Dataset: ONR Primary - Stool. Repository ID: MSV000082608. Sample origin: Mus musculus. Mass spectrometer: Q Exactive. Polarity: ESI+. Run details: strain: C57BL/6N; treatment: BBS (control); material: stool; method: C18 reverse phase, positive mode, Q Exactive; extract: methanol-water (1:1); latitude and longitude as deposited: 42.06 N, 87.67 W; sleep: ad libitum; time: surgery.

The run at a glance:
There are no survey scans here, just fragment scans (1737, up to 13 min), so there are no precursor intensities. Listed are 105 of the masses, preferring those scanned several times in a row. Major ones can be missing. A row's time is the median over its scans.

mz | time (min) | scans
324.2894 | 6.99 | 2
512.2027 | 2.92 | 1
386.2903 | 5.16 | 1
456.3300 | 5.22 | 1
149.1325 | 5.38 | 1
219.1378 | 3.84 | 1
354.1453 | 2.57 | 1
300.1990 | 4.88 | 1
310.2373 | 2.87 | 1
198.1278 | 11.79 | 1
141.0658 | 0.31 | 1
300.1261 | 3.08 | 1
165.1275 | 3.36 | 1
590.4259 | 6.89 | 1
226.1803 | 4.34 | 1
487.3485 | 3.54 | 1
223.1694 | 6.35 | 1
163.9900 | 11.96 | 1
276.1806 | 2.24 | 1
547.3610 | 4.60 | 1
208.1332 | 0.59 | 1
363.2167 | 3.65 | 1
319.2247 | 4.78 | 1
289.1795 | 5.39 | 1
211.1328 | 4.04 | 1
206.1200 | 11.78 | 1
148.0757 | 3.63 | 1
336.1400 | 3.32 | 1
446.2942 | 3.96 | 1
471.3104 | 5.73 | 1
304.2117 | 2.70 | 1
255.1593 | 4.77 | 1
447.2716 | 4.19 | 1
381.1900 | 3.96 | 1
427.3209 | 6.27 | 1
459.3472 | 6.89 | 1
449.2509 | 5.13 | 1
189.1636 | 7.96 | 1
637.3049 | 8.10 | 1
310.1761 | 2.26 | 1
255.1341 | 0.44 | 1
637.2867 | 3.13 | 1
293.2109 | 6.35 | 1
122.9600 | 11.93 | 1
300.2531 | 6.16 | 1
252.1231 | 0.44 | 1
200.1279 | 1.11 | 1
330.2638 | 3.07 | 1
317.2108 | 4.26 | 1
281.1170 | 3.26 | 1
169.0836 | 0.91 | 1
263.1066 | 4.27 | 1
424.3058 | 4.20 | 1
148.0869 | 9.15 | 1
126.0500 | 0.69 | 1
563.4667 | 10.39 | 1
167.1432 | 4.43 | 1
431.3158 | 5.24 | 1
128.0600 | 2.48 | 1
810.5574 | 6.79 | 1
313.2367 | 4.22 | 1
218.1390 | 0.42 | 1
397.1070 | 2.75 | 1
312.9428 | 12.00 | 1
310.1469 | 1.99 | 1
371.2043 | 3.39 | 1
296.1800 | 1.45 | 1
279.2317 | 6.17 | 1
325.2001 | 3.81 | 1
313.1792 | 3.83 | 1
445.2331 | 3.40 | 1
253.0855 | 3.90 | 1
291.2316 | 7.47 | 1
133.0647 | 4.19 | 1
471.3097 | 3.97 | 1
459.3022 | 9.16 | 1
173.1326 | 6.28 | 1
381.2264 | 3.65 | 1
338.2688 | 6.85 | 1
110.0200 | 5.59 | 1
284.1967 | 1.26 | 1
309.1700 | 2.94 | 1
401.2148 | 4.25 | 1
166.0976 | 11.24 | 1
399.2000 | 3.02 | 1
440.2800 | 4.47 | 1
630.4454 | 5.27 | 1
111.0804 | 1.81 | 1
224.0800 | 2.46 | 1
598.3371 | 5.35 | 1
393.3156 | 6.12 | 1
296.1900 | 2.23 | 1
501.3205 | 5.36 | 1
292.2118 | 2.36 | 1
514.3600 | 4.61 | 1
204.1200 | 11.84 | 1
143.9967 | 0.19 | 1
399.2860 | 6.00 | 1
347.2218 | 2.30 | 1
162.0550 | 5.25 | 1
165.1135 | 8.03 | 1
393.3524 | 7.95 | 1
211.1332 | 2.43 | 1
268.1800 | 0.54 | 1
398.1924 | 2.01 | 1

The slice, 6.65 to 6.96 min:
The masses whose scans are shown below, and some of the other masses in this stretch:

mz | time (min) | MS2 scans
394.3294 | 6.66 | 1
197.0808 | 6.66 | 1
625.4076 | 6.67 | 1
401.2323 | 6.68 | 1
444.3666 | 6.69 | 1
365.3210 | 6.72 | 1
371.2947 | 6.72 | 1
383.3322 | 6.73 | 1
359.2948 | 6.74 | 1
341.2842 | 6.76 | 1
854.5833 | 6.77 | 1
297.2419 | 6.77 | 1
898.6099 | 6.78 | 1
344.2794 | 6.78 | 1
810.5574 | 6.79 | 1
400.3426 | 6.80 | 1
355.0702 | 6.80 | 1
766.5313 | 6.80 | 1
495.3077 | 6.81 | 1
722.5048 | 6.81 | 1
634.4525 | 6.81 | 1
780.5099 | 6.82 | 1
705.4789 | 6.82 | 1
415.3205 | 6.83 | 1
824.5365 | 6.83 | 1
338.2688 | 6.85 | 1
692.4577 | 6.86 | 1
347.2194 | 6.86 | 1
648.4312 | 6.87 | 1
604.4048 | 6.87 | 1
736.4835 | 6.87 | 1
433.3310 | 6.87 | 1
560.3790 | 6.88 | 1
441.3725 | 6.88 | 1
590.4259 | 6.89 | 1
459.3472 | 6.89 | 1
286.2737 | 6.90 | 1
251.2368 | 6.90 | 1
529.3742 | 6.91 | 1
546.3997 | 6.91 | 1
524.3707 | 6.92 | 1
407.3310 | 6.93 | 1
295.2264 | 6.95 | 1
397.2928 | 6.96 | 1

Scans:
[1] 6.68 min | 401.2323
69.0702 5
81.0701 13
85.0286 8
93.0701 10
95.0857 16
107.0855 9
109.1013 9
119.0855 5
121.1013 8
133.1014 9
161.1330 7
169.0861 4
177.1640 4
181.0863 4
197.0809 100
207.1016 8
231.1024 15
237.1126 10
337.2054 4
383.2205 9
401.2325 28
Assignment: The ion is C24H33O5+. Confidence 0.99.
Peak formulas, by exact mass: 69.0702 C5H9+; 81.0701 C6H9+; 85.0286 C4H5O2+; 93.0701 C7H9+; 95.0857 C7H11+; 107.0855 C8H11+; 109.1013 C8H13+; 119.0855 C9H11+; 121.1013 C9H13+; 133.1014 C10H13+; 161.1330 C12H17+; 169.0861 C9H13O3+; 177.1640 C13H21+; 181.0863 C10H13O3+; 197.0809 C10H13O4+; 207.1016 C12H15O3+ (C12H18O2 lost); 231.1024 C14H15O3+ (C10H18O2 lost); 237.1126 C13H17O4+ (C11H16O lost); 383.2205 C24H31O4+ (H2O lost); 401.2325 precursor

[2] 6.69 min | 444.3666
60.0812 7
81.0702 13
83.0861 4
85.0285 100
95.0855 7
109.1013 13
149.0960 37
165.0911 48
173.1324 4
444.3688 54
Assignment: [M+H]+ of CAR 18:0;O, C25H49NO5 (rule-based lipid annotation).
Peak formulas, by exact mass: 60.0812 C3H10N+; 81.0702 C6H9+; 83.0861 C6H11+; 85.0285 C4H5O2+; 95.0855 C7H11+; 109.1013 C8H13+; 149.0960 C10H13O+; 165.0911 C10H13O2+; 173.1324 C13H17+; 444.3688 precursor

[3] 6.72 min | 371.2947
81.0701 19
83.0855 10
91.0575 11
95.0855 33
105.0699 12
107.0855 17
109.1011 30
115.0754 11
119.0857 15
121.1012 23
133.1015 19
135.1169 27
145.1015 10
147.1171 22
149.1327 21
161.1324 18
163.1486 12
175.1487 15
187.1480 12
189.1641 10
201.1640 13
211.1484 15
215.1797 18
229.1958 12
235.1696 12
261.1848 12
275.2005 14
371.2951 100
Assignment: The ion is C25H39O2+. Confidence 1.00. Likely class: Steroids and steroid derivatives.
Peak formulas, by exact mass: 81.0701 C6H9+; 83.0855 C6H11+; 95.0855 C7H11+; 105.0699 C8H9+; 107.0855 C8H11+; 109.1011 C8H13+; 115.0754 C6H11O2+; 119.0857 C9H11+; 121.1012 C9H13+; 133.1015 C10H13+; 135.1169 C10H15+; 145.1015 C11H13+; 147.1171 C11H15+; 149.1327 C11H17+; 161.1324 C12H17+; 163.1486 C12H19+; 175.1487 C13H19+ (C12H20O2 lost); 187.1480 C14H19+ (C11H20O2 lost); 189.1641 C14H21+ (C11H18O2 lost); 201.1640 C15H21+ (C10H18O2 lost); 211.1484 C16H19+ (C9H20O2 lost); 215.1797 C16H23+ (C9H16O2 lost); 229.1958 C17H25+ (C8H14O2 lost); 235.1696 C15H23O2+ (C10H16 lost); 261.1848 C17H25O2+ (C8H14 lost); 275.2005 C18H27O2+ (C7H12 lost); 371.2951 precursor

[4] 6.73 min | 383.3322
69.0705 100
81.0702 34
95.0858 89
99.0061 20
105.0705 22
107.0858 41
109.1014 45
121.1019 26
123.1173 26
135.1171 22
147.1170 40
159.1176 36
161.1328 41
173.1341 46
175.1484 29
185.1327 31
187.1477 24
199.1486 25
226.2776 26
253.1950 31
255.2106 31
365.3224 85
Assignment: The ion is C27H43O+. Confidence 1.00.
Peak formulas, by exact mass: 69.0705 C5H9+; 81.0702 C6H9+; 95.0858 C7H11+; 105.0705 C8H9+; 107.0858 C8H11+; 109.1014 C8H13+; 121.1019 C9H13+; 123.1173 C9H15+; 135.1171 C10H15+; 147.1170 C11H15+; 159.1176 C12H15+; 161.1328 C12H17+; 175.1484 C13H19+; 185.1327 C14H17+ (C13H26O lost); 187.1477 C14H19+ (C13H24O lost); 199.1486 C15H19+ (C12H24O lost); 253.1950 C19H25+ (C8H18O lost); 255.2106 C19H27+ (C8H16O lost)

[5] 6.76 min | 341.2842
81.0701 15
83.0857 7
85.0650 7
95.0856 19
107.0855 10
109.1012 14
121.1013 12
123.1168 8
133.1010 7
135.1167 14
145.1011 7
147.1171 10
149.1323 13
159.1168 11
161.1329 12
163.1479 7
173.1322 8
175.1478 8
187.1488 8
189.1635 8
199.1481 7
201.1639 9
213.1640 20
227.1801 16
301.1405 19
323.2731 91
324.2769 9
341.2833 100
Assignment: The ion is C24H37O+. Confidence 1.00.
Peak formulas, by exact mass: 81.0701 C6H9+; 83.0857 C6H11+; 85.0650 C5H9O+; 95.0856 C7H11+; 107.0855 C8H11+; 109.1012 C8H13+; 121.1013 C9H13+; 123.1168 C9H15+; 133.1010 C10H13+; 135.1167 C10H15+; 145.1011 C11H13+ (C13H24O lost); 147.1171 C11H15+ (C13H22O lost); 149.1323 C11H17+ (C13H20O lost); 159.1168 C12H15+ (C12H22O lost); 161.1329 C12H17+ (C12H20O lost); 163.1479 C12H19+ (C12H18O lost); 173.1322 C13H17+ (C11H20O lost); 175.1478 C13H19+ (C11H18O lost); 187.1488 C14H19+ (C10H18O lost); 189.1635 C14H21+ (C10H16O lost); 199.1481 C15H19+ (C9H18O lost); 201.1639 C15H21+ (C9H16O lost); 213.1640 C16H21+ (C8H16O lost); 227.1801 C17H23+ (C7H14O lost); 323.2731 C24H35+ (H2O lost); 341.2833 precursor

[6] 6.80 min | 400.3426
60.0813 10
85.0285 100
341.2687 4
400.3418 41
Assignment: The ion is C23H46NO4+. Confidence 1.00.
Peak formulas, by exact mass: 60.0813 C3H10N+; 85.0285 C4H5O2+; 341.2687 C20H37O4+ (C3H9N lost); 400.3418 precursor

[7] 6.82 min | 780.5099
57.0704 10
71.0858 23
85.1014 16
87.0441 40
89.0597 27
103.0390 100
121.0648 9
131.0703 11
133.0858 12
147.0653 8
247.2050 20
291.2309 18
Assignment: Likely formula C39H70O14 ([M+NH4]+, ion C39H74NO14+). Confidence 0.99. Likely class: Phenol ethers.
Peak formulas, by exact mass: 57.0704 C4H9+; 71.0858 C5H11+; 85.1014 C6H13+; 87.0441 C4H7O2+; 89.0597 C4H9O2+; 103.0390 C4H7O3+; 121.0648 C8H9O+; 131.0703 C6H11O3+; 133.0858 C6H13O3+; 147.0653 C6H11O4+; 247.2050 C17H27O+; 291.2309 C19H31O2+
Chance of each structure for C39H70O14 [M+NH4]+: CCCCCCCCCc1ccc(OCCOCCOCCOCCOCCOCCOCCOCCOCCOCCOCCOCC(=O)O)cc1: 0.43; CCC(C)CCC(CC)c1ccc(OCCOCCOCCOCCOCCOCCOCCOCCOCCOCCOCCOCC(=O)O)cc1: 0.06; not listed: 0.51

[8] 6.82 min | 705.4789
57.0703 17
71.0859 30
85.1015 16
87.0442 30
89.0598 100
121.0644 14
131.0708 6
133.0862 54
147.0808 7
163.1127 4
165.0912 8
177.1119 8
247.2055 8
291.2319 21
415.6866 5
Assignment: Tentatively CCCCCCCCCc1ccc(OCCOCCOCCOCCOCCOCCOCCOCCOCCOCCOCCO)cc1 or a related isomer (C37H68O12, [M+H]+). Confidence 0.52.
Peak formulas, by exact mass: 57.0703 C4H9+; 71.0859 C5H11+; 85.1015 C6H13+; 87.0442 C4H7O2+; 89.0598 C4H9O2+; 121.0644 C8H9O+; 131.0708 C6H11O3+; 133.0862 C6H13O3+; 147.0808 C10H11O+; 163.1127 C11H15O+; 165.0912 C10H13O2+; 177.1119 C8H17O4+; 247.2055 C17H27O+; 291.2319 C19H31O2+
Chance of each structure for C37H68O12 [M+H]+: CCCCCCCCCc1ccc(OCCOCCOCCOCCOCCOCCOCCOCCOCCOCCOCCO)cc1: 0.30; not listed: 0.70

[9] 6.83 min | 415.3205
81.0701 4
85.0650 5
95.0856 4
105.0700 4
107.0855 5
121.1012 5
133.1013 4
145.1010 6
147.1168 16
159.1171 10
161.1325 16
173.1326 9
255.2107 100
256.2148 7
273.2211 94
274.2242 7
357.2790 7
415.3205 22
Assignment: Level 3: related to the [M+H]+ ion of Tigogenin, CC1CCC2(OC1)OC1CC3C4CCC5CC(O)CCC5(C)C4CCC3(C)C1C2C, with -H2 (-2.0157 Da). Formula C27H42O3, [M+H]+. Likely change: two fewer hydrogens (one more ring or double bond). The scaffold is a hypothesis.
Peak formulas, by exact mass: 81.0701 C6H9+; 95.0856 C7H11+; 105.0700 C8H9+; 107.0855 C8H11+; 121.1012 C9H13+; 133.1013 C10H13+; 145.1010 C11H13+; 147.1168 C11H15+; 159.1171 C12H15+; 161.1325 C12H17+; 173.1326 C13H17+; 255.2107 C19H27+ (C8H16O3 lost); 273.2211 C19H29O+ (C8H14O2 lost); 415.3205 precursor

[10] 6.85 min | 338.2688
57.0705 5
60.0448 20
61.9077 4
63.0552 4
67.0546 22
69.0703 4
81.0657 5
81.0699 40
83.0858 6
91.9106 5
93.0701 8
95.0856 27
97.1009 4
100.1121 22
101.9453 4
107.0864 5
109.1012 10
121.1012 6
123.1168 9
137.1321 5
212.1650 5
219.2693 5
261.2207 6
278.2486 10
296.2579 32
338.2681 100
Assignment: The ion is C20H36NO3+. Confidence 0.99.
Peak formulas, by exact mass: 57.0705 C4H9+; 60.0448 C2H6NO+; 67.0546 C5H7+; 69.0703 C5H9+; 81.0699 C6H9+; 83.0858 C6H11+; 93.0701 C7H9+; 95.0856 C7H11+; 97.1009 C7H13+; 100.1121 C6H14N+; 107.0864 C8H11+; 109.1012 C8H13+; 121.1012 C9H13+; 123.1168 C9H15+; 137.1321 C10H17+; 212.1650 C12H22NO2+ (C8H14O lost); 261.2207 C18H29O+ (C2H7NO2 lost); 278.2486 C18H32NO+ (C2H4O2 lost); 296.2579 C18H34NO2+ (C2H2O lost); 338.2681 precursor

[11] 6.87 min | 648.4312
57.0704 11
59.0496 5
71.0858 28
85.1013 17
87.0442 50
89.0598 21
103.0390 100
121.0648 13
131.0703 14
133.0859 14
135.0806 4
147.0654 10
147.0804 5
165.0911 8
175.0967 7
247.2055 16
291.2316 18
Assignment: Level 3: related to the [M+NH4]+ ion of Nonoxynol-9, CCCCCCCCCc1ccc(OCCOCCOCCOCCOCCOCCOCCOCCOCCO)cc1, with +O -H2 (+13.9793 Da). Ion C33H62NO11+, neutral C33H58O11. Likely change: CH2 oxidized to a carbonyl. The formula is firmer than the structure.
Peak formulas, by exact mass: 57.0704 C4H9+; 71.0858 C5H11+; 85.1013 C6H13+; 87.0442 C4H7O2+; 89.0598 C4H9O2+; 103.0390 C4H7O3+; 121.0648 C8H9O+; 131.0703 C6H11O3+; 133.0859 C6H13O3+; 135.0806 C9H11O+; 147.0654 C6H11O4+; 147.0804 C10H11O+; 165.0911 C10H13O2+; 175.0967 C8H15O4+; 247.2055 C17H27O+; 291.2316 C19H31O2+

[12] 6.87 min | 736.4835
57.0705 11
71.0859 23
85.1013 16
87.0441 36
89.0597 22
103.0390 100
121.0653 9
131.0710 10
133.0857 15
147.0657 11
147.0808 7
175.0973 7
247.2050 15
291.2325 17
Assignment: Likely formula C37H66O13 ([M+NH4]+, ion C37H70NO13+). Confidence 1.00. Likely class: Phenol ethers.
Peak formulas, by exact mass: 57.0705 C4H9+; 71.0859 C5H11+; 85.1013 C6H13+; 87.0441 C4H7O2+; 89.0597 C4H9O2+; 103.0390 C4H7O3+; 121.0653 C8H9O+; 131.0710 C6H11O3+; 133.0857 C6H13O3+; 147.0657 C6H11O4+; 147.0808 C10H11O+; 175.0973 C8H15O4+; 247.2050 C17H27O+; 291.2325 C19H31O2+
Chance of each structure for C37H66O13 [M+NH4]+: CCCCCCCCCc1ccc(OCCOCCOCCOCCOCCOCCOCCOCCOCCOCCOCC(=O)O)cc1: 0.45; CCC(C)CCC(CC)c1ccc(OCCOCCOCCOCCOCCOCCOCCOCCOCCOCCOCC(=O)O)cc1: 0.07; not listed: 0.48

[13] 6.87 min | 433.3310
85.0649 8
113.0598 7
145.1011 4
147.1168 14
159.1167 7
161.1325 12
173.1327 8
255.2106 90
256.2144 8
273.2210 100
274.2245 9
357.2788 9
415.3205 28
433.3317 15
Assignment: Tentatively Barbourgenin, CC1C2C(CC3C4CCC5CC(O)CCC5(C)C4CCC32C)OC12CCC(CO)CO2 or a related isomer (C27H44O4, [M+H]+). Confidence 0.50.
Peak formulas, by exact mass: 85.0649 C5H9O+; 113.0598 C6H9O2+; 145.1011 C11H13+; 147.1168 C11H15+; 159.1167 C12H15+; 161.1325 C12H17+; 173.1327 C13H17+; 255.2106 C19H27+ (C8H18O4 lost); 273.2210 C19H29O+ (C8H16O3 lost); 357.2788 C24H37O2+ (C3H8O2 lost); 415.3205 C27H43O3+ (H2O lost); 433.3317 precursor

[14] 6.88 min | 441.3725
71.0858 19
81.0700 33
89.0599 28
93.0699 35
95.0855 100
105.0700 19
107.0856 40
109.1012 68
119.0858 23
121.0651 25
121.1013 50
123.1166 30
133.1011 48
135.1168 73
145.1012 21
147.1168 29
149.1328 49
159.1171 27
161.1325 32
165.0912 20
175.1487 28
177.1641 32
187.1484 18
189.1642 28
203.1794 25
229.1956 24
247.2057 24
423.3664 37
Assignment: The ion is C30H49O2+. Confidence 1.00.
Peak formulas, by exact mass: 71.0858 C5H11+; 81.0700 C6H9+; 93.0699 C7H9+; 95.0855 C7H11+; 105.0700 C8H9+; 107.0856 C8H11+; 109.1012 C8H13+; 119.0858 C9H11+; 121.0651 C8H9O+; 121.1013 C9H13+; 123.1166 C9H15+; 133.1011 C10H13+; 135.1168 C10H15+; 145.1012 C11H13+; 147.1168 C11H15+; 149.1328 C11H17+; 159.1171 C12H15+; 161.1325 C12H17+; 165.0912 C10H13O2+; 175.1487 C13H19+; 177.1641 C13H21+; 187.1484 C14H19+; 189.1642 C14H21+; 203.1794 C15H23+; 229.1956 C17H25+; 247.2057 C17H27O+ (C13H22O lost)
Chance of each structure for C30H48O2 [M+H]+: allobetulone, CC1(C)CCC23CCC4(C)C(CCC5C6(C)CCC(=O)C(C)(C)C6CCC54C)C2C1OC3: 0.08; Betulinaldehyde, C=C(C)C1CCC2(C=O)CCC3(C)C(CCC4C5(C)CCC(O)C(C)(C)C5CCC43C)C12: 0.04; CC1(C)CCC23CCC4(C)C(CCC5C6(C)C(=O)CCC(C)(C)C6CCC54C)C2C1OC3: 0.04; C=C(C=O)C1CCC2(C)CCC3(C)C(CCC4C5(C)CCC(O)C(C)(C)C5CCC43C)C12: 0.03; not listed: 0.81

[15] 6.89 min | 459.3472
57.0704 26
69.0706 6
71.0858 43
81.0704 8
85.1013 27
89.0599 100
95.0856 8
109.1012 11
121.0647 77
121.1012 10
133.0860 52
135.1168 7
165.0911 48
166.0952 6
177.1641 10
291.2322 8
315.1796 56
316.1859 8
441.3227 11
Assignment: Likely formula C29H46O4 ([M+H]+, ion C29H47O4+). This scan alone may not settle the call. Confidence 0.87.
Peak formulas, by exact mass: 57.0704 C4H9+; 69.0706 C5H9+; 71.0858 C5H11+; 81.0704 C6H9+; 85.1013 C6H13+; 95.0856 C7H11+; 109.1012 C8H13+; 121.0647 C8H9O+; 121.1012 C9H13+; 135.1168 C10H15+; 165.0911 C10H13O2+; 177.1641 C13H21+; 291.2322 C19H31O2+ (C10H16O2 lost)

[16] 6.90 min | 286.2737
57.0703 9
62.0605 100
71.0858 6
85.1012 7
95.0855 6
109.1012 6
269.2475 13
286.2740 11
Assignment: [M+H]+, C17H35NO2, CCCCCCCCCCCCCCC(=O)NCCO, Pentadecanoyl Ethanolamide [level 2] The spectrum does not place double bonds or branches.
Peak formulas, by exact mass: 57.0703 C4H9+; 62.0605 C2H8NO+; 71.0858 C5H11+; 85.1012 C6H13+; 95.0855 C7H11+; 109.1012 C8H13+; 269.2475 C17H33O2+ (NH3 lost); 286.2740 precursor

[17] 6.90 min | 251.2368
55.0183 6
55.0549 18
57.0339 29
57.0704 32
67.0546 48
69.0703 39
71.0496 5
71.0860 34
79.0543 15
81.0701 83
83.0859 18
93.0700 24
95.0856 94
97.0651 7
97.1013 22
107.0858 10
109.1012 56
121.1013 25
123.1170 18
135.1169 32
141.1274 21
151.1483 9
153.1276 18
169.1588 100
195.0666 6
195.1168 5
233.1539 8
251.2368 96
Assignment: The ion is C17H31O+. Confidence 1.00.
Peak formulas, by exact mass: 55.0183 C3H3O+ (C14H28 lost); 55.0549 C4H7+ (C13H24O lost); 57.0339 C3H5O+ (C14H26 lost); 57.0704 C4H9+ (C13H22O lost); 67.0546 C5H7+ (C12H24O lost); 69.0703 C5H9+ (C12H22O lost); 71.0496 C4H7O+ (C13H24 lost); 71.0860 C5H11+ (C12H20O lost); 79.0543 C6H7+ (C11H24O lost); 81.0701 C6H9+ (C11H22O lost); 83.0859 C6H11+ (C11H20O lost); 93.0700 C7H9+ (C10H22O lost); 95.0856 C7H11+ (C10H20O lost); 97.0651 C6H9O+ (C11H22 lost); 97.1013 C7H13+ (C10H18O lost); 107.0858 C8H11+ (C9H20O lost); 109.1012 C8H13+ (C9H18O lost); 121.1013 C9H13+ (C8H18O lost); 123.1170 C9H15+ (C8H16O lost); 135.1169 C10H15+ (C7H16O lost); 141.1274 C9H17O+ (C8H14 lost); 151.1483 C11H19+ (C6H12O lost); 153.1276 C10H17O+ (C7H14 lost); 169.1588 C11H21O+ (C6H10 lost); 251.2368 precursor

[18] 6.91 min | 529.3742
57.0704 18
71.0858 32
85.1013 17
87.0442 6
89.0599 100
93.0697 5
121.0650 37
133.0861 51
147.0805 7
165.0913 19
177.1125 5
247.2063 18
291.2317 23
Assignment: Likely formula C29H52O8 ([M+H]+, ion C29H53O8+). Confidence 0.98.
Peak formulas, by exact mass: 57.0704 C4H9+; 71.0858 C5H11+; 85.1013 C6H13+; 87.0442 C4H7O2+; 93.0697 C7H9+; 121.0650 C8H9O+; 147.0805 C10H11O+; 165.0913 C10H13O2+; 247.2063 C17H27O+; 291.2317 C19H31O2+
Chance of each structure for C29H52O8 [M+H]+: CCCCCCCCCc1ccc(OCCOCCOCCOCCOCCOCCOCCO)cc1: 0.43; CCCCCCC(C)(C)c1ccc(OCCOCCOCCOCCOCCOCCOCCO)cc1: 0.05; CCCCCCCCCc1ccccc1OCCOCCOCCOCCOCCOCCOCCO: 0.03; not listed: 0.49

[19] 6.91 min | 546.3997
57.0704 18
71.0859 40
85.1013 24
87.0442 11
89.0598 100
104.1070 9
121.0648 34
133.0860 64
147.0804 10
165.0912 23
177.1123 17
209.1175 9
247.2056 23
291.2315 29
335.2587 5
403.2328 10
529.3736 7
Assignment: Elutes with scan 18, and together they fit one molecule, C29H52O8, as [M+H]+ there and [M+NH4]+ here. So this ion is probably C29H56NO8+.
Peak formulas, by exact mass: 57.0704 C4H9+; 71.0859 C5H11+; 85.1013 C6H13+; 87.0442 C4H7O2+; 121.0648 C8H9O+; 147.0804 C10H11O+; 165.0912 C10H13O2+; 209.1175 C12H17O3+; 247.2056 C17H27O+; 291.2315 C19H31O2+; 403.2328 C20H35O8+ (C9H21N lost); 529.3736 C29H53O8+ (NH3 lost)

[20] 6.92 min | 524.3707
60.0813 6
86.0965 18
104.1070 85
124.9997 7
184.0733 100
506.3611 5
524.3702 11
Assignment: [M+H]+ of LPC 18:0, C26H54NO7P (rule-based lipid annotation).
Peak formulas, by exact mass: 60.0813 C3H10N+; 86.0965 C5H12N+; 104.1070 C5H14NO+; 124.9997 C2H6O4P+; 184.0733 C5H15NO4P+; 506.3611 C26H53NO6P+ (H2O lost); 524.3702 precursor

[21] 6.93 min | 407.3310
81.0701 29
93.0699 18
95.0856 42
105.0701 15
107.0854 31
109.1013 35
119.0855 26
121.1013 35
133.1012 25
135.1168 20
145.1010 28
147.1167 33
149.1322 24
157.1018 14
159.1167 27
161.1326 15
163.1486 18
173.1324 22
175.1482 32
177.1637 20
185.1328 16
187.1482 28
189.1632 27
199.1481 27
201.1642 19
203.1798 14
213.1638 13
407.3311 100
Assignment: The ion is C29H43O+. Confidence 0.94.
Peak formulas, by exact mass: 81.0701 C6H9+; 93.0699 C7H9+; 95.0856 C7H11+; 105.0701 C8H9+; 107.0854 C8H11+; 109.1013 C8H13+; 119.0855 C9H11+; 121.1013 C9H13+; 133.1012 C10H13+; 135.1168 C10H15+; 145.1010 C11H13+; 147.1167 C11H15+; 149.1322 C11H17+; 157.1018 C12H13+; 159.1167 C12H15+; 161.1326 C12H17+; 163.1486 C12H19+; 173.1324 C13H17+; 175.1482 C13H19+; 177.1637 C13H21+; 185.1328 C14H17+; 187.1482 C14H19+; 189.1632 C14H21+; 199.1481 C15H19+; 201.1642 C15H21+; 203.1798 C15H23+; 213.1638 C16H21+ (C13H22O lost); 407.3311 precursor

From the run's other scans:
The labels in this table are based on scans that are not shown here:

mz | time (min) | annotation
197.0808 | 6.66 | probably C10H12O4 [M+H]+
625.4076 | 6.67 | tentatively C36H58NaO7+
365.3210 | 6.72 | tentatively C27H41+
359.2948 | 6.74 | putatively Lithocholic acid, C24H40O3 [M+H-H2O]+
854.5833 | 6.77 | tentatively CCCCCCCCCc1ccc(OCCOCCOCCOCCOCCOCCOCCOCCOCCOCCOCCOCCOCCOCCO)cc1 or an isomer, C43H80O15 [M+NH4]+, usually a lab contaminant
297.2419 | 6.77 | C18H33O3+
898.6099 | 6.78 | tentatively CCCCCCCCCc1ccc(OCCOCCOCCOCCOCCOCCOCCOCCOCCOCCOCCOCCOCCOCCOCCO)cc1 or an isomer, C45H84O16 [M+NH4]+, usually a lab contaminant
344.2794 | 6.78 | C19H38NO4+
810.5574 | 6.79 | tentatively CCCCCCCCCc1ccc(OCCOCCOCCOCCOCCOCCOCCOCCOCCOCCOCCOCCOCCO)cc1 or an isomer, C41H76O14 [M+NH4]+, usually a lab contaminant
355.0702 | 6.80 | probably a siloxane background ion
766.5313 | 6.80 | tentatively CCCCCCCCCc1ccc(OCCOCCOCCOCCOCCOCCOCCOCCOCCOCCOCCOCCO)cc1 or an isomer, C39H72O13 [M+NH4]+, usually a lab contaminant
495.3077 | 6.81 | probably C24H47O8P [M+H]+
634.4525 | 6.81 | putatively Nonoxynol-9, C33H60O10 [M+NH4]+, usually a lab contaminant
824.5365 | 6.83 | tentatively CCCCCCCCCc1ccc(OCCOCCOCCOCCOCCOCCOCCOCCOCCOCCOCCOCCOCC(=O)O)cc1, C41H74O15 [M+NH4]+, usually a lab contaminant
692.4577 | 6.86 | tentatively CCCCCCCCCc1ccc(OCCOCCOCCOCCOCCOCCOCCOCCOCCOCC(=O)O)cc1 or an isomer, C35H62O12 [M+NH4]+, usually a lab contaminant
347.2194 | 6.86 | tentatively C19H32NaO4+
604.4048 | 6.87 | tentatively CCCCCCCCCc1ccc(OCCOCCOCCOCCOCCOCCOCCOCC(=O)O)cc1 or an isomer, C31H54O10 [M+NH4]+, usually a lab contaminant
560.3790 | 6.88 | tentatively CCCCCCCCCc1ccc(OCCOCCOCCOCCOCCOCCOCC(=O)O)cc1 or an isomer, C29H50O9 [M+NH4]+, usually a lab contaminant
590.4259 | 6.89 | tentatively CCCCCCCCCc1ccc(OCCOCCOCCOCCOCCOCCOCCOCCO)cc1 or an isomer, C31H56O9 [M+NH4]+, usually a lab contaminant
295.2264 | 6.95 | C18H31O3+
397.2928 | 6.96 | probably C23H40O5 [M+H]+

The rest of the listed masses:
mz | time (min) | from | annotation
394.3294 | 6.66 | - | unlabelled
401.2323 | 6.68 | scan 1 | C24H33O5+
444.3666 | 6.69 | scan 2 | CAR 18:0;O, C25H49NO5 [M+H]+
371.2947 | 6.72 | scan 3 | C25H39O2+
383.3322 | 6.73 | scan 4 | C27H43O+
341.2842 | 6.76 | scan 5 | C24H37O+
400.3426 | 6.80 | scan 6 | C23H46NO4+
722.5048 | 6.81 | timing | probably [M+NH4]+ of the molecule that gives 705.4789 (C37H68O12), usually a lab contaminant
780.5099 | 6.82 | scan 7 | probably C39H70O14 [M+NH4]+, in a PEG-type series, so probably a contaminant
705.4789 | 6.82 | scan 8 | tentatively CCCCCCCCCc1ccc(OCCOCCOCCOCCOCCOCCOCCOCCOCCOCCOCCO)cc1 or an isomer, C37H68O12 [M+H]+, usually a lab contaminant
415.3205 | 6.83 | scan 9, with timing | probably [M+H-H2O]+ of the molecule that gives 433.3310 (tentatively Barbourgenin or an isomer)
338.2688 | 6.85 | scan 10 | C20H36NO3+
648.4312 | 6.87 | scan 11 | probably C33H58O11 [M+NH4]+, in a PEG-type series, so probably a contaminant
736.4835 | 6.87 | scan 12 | probably C37H66O13 [M+NH4]+, in a PEG-type series, so probably a contaminant
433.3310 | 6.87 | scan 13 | tentatively Barbourgenin or an isomer, C27H44O4 [M+H]+
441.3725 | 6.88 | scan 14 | C30H49O2+
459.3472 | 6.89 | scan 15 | probably C29H46O4 [M+H]+
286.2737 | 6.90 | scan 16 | putatively Pentadecanoyl Ethanolamide or an isomer, C17H35NO2 [M+H]+
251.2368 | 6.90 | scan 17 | C17H31O+
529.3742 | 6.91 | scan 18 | probably C29H52O8 [M+H]+
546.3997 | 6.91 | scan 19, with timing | probably [M+NH4]+ of the molecule that gives 529.3742 (C29H52O8)
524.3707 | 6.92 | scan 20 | LPC 18:0, C26H54NO7P [M+H]+
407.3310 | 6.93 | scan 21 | C29H43O+

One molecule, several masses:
- At 6.82 min, 2 masses probably come from one molecule, tentatively CCCCCCCCCc1ccc(OCCOCCOCCOCCOCCOCCOCCOCCOCCOCCOCCO)cc1 or an isomer (C37H68O12), usually a lab contaminant: 705.4789 [M+H]+ and 722.5048 [M+NH4]+.
- At 6.87 min, 2 masses probably come from one molecule, tentatively Barbourgenin or an isomer (C27H44O4): 433.3310 [M+H]+ and 415.3205 [M+H-H2O]+.
- At 6.91 min, 2 masses probably come from one molecule, C29H52O8: 529.3742 [M+H]+ and 546.3997 [M+NH4]+.